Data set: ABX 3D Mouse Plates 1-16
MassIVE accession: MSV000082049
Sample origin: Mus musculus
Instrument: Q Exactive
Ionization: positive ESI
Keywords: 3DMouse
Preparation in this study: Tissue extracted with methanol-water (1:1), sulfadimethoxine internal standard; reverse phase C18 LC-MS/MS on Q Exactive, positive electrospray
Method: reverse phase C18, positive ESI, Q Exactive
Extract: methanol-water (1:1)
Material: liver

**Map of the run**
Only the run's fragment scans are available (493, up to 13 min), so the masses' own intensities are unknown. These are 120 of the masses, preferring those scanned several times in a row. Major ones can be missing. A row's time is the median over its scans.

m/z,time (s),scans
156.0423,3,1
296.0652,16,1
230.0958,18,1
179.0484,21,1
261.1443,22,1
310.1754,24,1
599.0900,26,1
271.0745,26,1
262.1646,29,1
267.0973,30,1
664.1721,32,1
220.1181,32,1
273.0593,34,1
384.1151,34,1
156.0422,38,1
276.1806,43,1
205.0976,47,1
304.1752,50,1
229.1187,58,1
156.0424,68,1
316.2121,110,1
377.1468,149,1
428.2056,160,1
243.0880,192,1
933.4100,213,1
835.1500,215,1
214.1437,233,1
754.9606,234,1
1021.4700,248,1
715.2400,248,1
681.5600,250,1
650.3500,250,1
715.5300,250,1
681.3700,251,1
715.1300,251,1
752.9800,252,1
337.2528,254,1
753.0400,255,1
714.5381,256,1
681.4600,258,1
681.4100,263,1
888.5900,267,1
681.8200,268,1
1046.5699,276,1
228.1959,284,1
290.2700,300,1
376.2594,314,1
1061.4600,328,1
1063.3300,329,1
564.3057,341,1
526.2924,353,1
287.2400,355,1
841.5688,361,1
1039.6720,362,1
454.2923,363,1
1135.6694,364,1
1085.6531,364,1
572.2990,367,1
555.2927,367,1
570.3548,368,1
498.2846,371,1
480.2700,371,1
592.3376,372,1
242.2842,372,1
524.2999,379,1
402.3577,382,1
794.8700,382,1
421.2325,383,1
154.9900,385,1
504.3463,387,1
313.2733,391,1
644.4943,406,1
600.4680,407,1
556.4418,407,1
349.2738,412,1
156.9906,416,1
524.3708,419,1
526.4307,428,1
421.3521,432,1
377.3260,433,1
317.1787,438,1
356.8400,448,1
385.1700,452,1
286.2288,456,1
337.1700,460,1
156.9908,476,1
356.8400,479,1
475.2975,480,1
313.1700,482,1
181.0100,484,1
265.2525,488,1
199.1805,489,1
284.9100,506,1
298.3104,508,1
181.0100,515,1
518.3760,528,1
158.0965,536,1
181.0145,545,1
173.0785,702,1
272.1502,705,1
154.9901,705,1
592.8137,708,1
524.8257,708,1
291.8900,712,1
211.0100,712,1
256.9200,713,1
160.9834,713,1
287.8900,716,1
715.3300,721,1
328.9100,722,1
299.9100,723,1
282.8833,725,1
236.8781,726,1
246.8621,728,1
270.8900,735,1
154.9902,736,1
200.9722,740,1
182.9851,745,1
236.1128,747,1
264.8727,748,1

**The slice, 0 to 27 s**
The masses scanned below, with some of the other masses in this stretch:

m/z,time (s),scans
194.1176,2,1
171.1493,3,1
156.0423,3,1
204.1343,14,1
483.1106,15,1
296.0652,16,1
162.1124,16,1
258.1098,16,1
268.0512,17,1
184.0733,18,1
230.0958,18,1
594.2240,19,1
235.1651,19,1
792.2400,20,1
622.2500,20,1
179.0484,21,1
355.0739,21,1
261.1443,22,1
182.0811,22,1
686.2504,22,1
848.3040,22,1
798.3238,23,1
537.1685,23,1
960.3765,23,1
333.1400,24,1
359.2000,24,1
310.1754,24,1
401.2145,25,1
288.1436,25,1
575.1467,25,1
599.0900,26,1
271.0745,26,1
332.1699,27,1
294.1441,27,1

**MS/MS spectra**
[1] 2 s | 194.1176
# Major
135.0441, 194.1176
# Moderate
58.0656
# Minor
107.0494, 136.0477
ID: [M]+ of C11H16NO2; best candidate, uncertain: (4-carboxyphenyl)methyl-trimethylazanium, C[N+](C)(C)Cc1ccc(C(=O)O)cc1. Estimated probability 0.58.
Peaks: 194.1176: precursor; 135.0441: C8H7O2+ loss of C3H9N; 107.0494: C7H7O+ loss of C4H9NO; 58.0656: C3H8N+
Chance of each structure for C11H16NO2 [M]+: 0.58 (4-carboxyphenyl)methyl-trimethylazanium, C[N+](C)(C)Cc1ccc(C(=O)O)cc1; 0.06 (3-carboxyphenyl)methyl-trimethylazanium, C[N+](C)(C)Cc1cccc(C(=O)O)c1; 0.36 something else

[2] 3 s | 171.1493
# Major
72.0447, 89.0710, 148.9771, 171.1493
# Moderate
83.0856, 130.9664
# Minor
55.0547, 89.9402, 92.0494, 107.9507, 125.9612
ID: Likely formula C9H18N2O ([M+H]+, ion C9H19N2O+). Estimated probability 0.88.
Peaks: 171.1493: precursor; 89.0710: C3H9N2O+ loss of C6H10; 83.0856: C6H11+ loss of C3H8N2O; 72.0447: C3H6NO+ loss of C6H13N
Chance of each structure for C9H18N2O [M+H]+: 0.25 3-Cyclohexyl-1,1-dimethylurea, CN(C)C(=O)NC1CCCCC1; 0.75 something else

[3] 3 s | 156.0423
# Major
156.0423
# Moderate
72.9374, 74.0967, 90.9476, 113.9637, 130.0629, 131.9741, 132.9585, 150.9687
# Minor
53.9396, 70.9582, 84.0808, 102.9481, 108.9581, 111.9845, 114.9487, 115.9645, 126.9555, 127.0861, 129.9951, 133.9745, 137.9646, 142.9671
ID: Likely inorganic or metal-containing ion. A better scan would help confirm this. Estimated probability 0.78.

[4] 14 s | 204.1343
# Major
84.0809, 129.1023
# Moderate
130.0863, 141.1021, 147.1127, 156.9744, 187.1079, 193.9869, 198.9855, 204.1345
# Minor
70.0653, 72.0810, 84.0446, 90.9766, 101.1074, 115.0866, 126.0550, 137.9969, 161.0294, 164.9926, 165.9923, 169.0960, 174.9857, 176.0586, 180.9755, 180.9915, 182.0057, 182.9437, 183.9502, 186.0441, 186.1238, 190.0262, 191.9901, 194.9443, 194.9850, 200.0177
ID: [M+H]+ of C8H17N3O3; probably GK dipeptide, NCCCCC(NC(=O)CN)C(=O)O or a near isomer. Estimated probability 0.76. Class: Carboxylic acids and derivatives.
Peaks: 204.1345: precursor; 187.1079: C8H15N2O3+ loss of NH3; 186.1238: C8H16N3O2+ loss of H2O; 147.1127: C6H15N2O2+ loss of C2H3NO; 141.1021: C7H13N2O+ loss of CH5NO2; 130.0863: C6H12NO2+ loss of C2H6N2O; 129.1023: C6H13N2O+ loss of C2H5NO2; 126.0550: C6H8NO2+; 101.1074: C5H13N2+; 84.0809: C5H10N+; 70.0653: C4H8N+

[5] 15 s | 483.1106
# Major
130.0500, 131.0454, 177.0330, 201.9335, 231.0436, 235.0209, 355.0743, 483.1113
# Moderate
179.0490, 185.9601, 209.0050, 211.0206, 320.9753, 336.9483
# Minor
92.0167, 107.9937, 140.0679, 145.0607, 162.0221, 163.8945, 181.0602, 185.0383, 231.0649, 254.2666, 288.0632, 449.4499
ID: Small ions: 145.0607 C5H9N2O3+, 130.0500 C5H8NO3+.

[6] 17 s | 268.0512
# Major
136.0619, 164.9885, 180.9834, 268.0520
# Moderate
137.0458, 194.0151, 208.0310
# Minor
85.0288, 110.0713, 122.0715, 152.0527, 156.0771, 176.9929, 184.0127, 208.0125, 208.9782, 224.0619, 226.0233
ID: Ion formula C9H15KN3O2S+; adduct and structure open. Estimated probability 0.97. Class: Carboxylic acids and derivatives. This ion alone may not settle the call.
Peaks: 268.0520: precursor; 224.0619: C8H15KN3S+ loss of CO2; 208.9782: C6H6KN2O2S+ loss of C3H9N; 208.0310: C7H11KN3S+ loss of C2H4O2; 194.0151: C6H9KN3S+ loss of C3H6O2; 180.9834: C5H6KN2OS+ loss of C4H9NO; 164.9885: C5H6KN2S+; 122.0715: C6H8N3+

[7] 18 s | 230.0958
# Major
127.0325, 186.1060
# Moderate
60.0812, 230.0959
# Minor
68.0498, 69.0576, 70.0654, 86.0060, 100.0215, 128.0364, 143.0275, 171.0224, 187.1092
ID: Level 2: Ergothioneine | C9H15N3O2S | [M+H]+ | C[N+](C)(C)C(Cc1c[nH]c(=S)[nH]1)C(=O)[O-].
Peaks: 230.0959: precursor; 186.1060: C8H16N3S+ loss of CO2; 171.0224: C6H7N2O2S+ loss of C3H9N; 143.0275: C5H7N2OS+ loss of C4H9NO; 127.0325: C5H7N2S+; 100.0215: C4H6NS+; 86.0060: C3H4NS+; 68.0498: C4H6N+; 60.0812: C3H10N+ protonated trimethylamine

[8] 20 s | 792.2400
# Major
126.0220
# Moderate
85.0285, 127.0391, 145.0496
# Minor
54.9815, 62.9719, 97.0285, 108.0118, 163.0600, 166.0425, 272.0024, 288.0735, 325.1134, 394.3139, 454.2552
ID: Small ions: 145.0496 C6H9O4+, 127.0391 C6H7O3+, 85.0285 C4H5O2+.

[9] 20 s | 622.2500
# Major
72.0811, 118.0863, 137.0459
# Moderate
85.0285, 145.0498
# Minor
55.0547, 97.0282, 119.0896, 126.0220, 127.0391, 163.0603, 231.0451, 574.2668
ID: Ion formula probably C26H41N5NaO9S+. This ion alone may not settle the call. Estimated probability 0.53.
Peaks: 145.0498: C6H9O4+; 137.0459: C5H5N4O+; 127.0391: C6H7O3+; 118.0863: C5H12NO2+; 85.0285: C4H5O2+; 72.0811: C4H10N+

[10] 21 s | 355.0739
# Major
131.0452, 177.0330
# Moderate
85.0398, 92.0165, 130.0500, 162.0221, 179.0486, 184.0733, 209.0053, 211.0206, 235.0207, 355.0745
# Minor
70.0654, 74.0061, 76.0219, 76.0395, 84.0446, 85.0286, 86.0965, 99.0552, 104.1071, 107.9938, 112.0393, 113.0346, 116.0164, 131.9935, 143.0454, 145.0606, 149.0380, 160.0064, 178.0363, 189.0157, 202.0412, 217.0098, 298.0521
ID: [M+H]+ of C10H18N4O6S2; probably Cys-Gly disulfide, NC(CSSCC(N)C(=O)NCC(=O)O)C(=O)NCC(=O)O or a near isomer. Estimated probability 0.74. Class: Carboxylic acids and derivatives.
Peaks: 355.0745: precursor; 235.0207: C7H11N2O3S2+; 211.0206: C5H11N2O3S2+; 209.0053: C5H9N2O3S2+; 179.0486: C5H11N2O3S+; 177.0330: C5H9N2O3S+; 162.0221: C5H8NO3S+; 131.0452: C4H7N2O3+; 130.0500: C5H8NO3+; 113.0346: C4H5N2O2+; 112.0393: C5H6NO2+; 104.1071: C5H14NO+; 92.0165: C2H6NOS+; 85.0398: C3H5N2O+; 76.0395: C2H6NO2+; 76.0219: C2H6NS+

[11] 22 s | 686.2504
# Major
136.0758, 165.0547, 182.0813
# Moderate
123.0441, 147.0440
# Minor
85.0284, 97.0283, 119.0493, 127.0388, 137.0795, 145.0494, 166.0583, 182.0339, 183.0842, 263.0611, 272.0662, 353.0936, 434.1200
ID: Small ions: 136.0758 C8H10NO+, 123.0441 C7H7O2+, 85.0284 C4H5O2+. Tentative formulas, best first: C35H41N3NaO8S+ 0.25.

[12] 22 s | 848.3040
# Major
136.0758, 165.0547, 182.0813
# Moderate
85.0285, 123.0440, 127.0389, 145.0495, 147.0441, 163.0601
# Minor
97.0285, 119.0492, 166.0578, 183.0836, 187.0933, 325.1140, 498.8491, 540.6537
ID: Small ions: 163.0601 C6H11O5+, 145.0495 C6H9O4+, 136.0758 C8H10NO+, 127.0389 C6H7O3+, 123.0440 C7H7O2+, 97.0285 C5H5O2+, 85.0285 C4H5O2+.

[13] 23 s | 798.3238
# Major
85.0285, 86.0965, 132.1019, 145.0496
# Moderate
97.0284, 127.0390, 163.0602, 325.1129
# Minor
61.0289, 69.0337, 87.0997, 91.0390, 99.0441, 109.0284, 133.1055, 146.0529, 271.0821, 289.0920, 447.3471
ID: Ion formula probably C30H56NO23+. Estimated probability 0.72.
Peaks: 325.1129: C12H21O10+; 163.0602: C6H11O5+; 145.0496: C6H9O4+; 132.1019: C6H14NO2+; 127.0390: C6H7O3+; 109.0284: C6H5O2+; 97.0284: C5H5O2+; 91.0390: C3H7O3+; 86.0965: C5H12N+; 85.0285: C4H5O2+

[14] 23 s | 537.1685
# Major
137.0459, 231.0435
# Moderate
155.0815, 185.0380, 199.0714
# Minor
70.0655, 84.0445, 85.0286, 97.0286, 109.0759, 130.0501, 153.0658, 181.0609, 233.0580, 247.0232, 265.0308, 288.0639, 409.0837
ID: Likely Inosine, O=c1nc[nH]c2c1ncn2C1OC(CO)C(O)C1O (C10H12N4O5, [2M+H]+). Estimated probability 0.78. Class: Purine nucleosides. This ion alone may not settle the call.
Peaks: 199.0714: C8H11N2O4+; 155.0815: C7H11N2O2+; 137.0459: C5H5N4O+ from *n1cnc2c(=O)nc[nH]c21

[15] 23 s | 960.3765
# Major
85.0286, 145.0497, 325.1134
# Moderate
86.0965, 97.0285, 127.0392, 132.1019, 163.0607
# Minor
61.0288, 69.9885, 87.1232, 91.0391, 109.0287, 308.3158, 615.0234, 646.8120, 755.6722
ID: Small ions: 145.0497 C6H9O4+, 132.1019 C6H14NO2+, 127.0392 C6H7O3+, 97.0285 C5H5O2+, 91.0391 C3H7O3+, 86.0965 C5H12N+, 85.0286 C4H5O2+.

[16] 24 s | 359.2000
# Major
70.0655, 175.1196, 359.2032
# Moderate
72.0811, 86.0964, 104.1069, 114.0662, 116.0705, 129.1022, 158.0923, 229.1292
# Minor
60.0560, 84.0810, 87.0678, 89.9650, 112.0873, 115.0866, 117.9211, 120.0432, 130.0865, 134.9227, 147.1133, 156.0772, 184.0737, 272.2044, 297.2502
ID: Small ions: 158.0923 C6H12N3O2+, 156.0772 C6H10N3O2+, 147.1133 C6H15N2O2+, 130.0865 C6H12NO2+, 129.1022 C6H13N2O+, 116.0705 C5H10NO2+, 115.0866 C5H11N2O+, 114.0662 C4H8N3O+, 112.0873 C5H10N3+, 104.1069 C5H14NO+, 86.0964 C5H12N+, 84.0810 C5H10N+, 72.0811 C4H10N+, 70.0655 C4H8N+.

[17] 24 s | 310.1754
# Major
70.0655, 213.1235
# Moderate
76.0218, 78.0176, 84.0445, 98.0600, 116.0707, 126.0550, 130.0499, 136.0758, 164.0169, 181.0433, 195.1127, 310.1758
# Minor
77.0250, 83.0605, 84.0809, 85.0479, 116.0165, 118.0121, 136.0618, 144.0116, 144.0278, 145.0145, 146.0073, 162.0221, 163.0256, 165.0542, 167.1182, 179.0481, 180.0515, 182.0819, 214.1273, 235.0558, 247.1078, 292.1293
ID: [M+H]+ of C15H23N3O4; probably Pro-Pro-Pro, O=C(O)C1CCCN1C(=O)C1CCCN1C(=O)C1CCCN1 or a near isomer. Estimated probability 0.75. Class: Polypeptides.
Peaks: 310.1758: precursor; 213.1235: C10H17N2O3+ loss of C5H7NO; 195.1127: C10H15N2O2+; 167.1182: C9H15N2O+; 136.0758: C8H10NO+; 130.0499: C5H8NO3+; 126.0550: C6H8NO2+; 116.0707: C5H10NO2+; 98.0600: C5H8NO+; 84.0445: C4H6NO+; 83.0605: C4H7N2+; 70.0655: C4H8N+

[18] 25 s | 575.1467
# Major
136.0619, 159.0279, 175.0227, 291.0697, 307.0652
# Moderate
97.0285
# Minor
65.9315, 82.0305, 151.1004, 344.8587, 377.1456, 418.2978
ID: Small ions: 136.0619 C5H6N5+, 97.0285 C5H5O2+.

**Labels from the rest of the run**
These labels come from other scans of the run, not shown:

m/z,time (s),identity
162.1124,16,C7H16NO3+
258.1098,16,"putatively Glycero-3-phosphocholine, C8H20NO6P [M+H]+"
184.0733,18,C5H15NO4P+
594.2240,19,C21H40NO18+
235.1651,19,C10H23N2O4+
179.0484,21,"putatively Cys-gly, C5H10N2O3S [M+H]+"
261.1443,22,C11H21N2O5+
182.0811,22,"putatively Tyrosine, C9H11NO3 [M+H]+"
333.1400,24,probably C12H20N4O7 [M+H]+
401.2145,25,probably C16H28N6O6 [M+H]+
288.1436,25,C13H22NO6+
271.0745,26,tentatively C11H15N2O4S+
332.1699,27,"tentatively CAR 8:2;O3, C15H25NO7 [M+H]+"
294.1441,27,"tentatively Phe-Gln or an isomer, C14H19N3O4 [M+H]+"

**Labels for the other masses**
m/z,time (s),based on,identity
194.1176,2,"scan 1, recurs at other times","tentatively (4-carboxyphenyl)methyl-trimethylazanium, C11H16NO2 [M]+, usually a lab contaminant (perhaps background, or a peak's tail)"
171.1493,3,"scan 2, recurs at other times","probably C9H18N2O [M+H]+ (perhaps background, or a peak's tail)"
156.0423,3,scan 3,probably an inorganic or metal-containing ion
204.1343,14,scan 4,"likely GK dipeptide or an isomer, C8H17N3O3 [M+H]+"
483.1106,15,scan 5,no label
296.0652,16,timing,probably [M+K]+ of the molecule that gives 258.1098 (putatively Glycero-3-phosphocholine)
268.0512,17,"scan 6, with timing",probably [M+K]+ of the molecule that gives 230.0958 (putatively Ergothioneine)
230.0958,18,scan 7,"putatively Ergothioneine, C9H15N3O2S [M+H]+"
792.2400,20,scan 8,no label
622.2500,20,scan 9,tentatively C26H41N5NaO9S+
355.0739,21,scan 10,"likely Cys-Gly disulfide or an isomer, C10H18N4O6S2 [M+H]+"
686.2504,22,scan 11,no label
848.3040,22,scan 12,no label
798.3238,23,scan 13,tentatively C30H56NO23+
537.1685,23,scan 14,"likely Inosine, C10H12N4O5 [2M+H]+"
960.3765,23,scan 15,no label
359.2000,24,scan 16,no label
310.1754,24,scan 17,"likely Pro-Pro-Pro or an isomer, C15H23N3O4 [M+H]+"
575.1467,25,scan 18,no label
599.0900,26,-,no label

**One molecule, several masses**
- At 16 s, 2 masses probably come from one molecule, putatively Glycero-3-phosphocholine (C8H20NO6P): 258.1098 [M+H]+ and 296.0652 [M+K]+.
- At 18 s, 2 masses probably come from one molecule, putatively Ergothioneine (C9H15N3O2S): 230.0958 [M+H]+ and 268.0512 [M+K]+.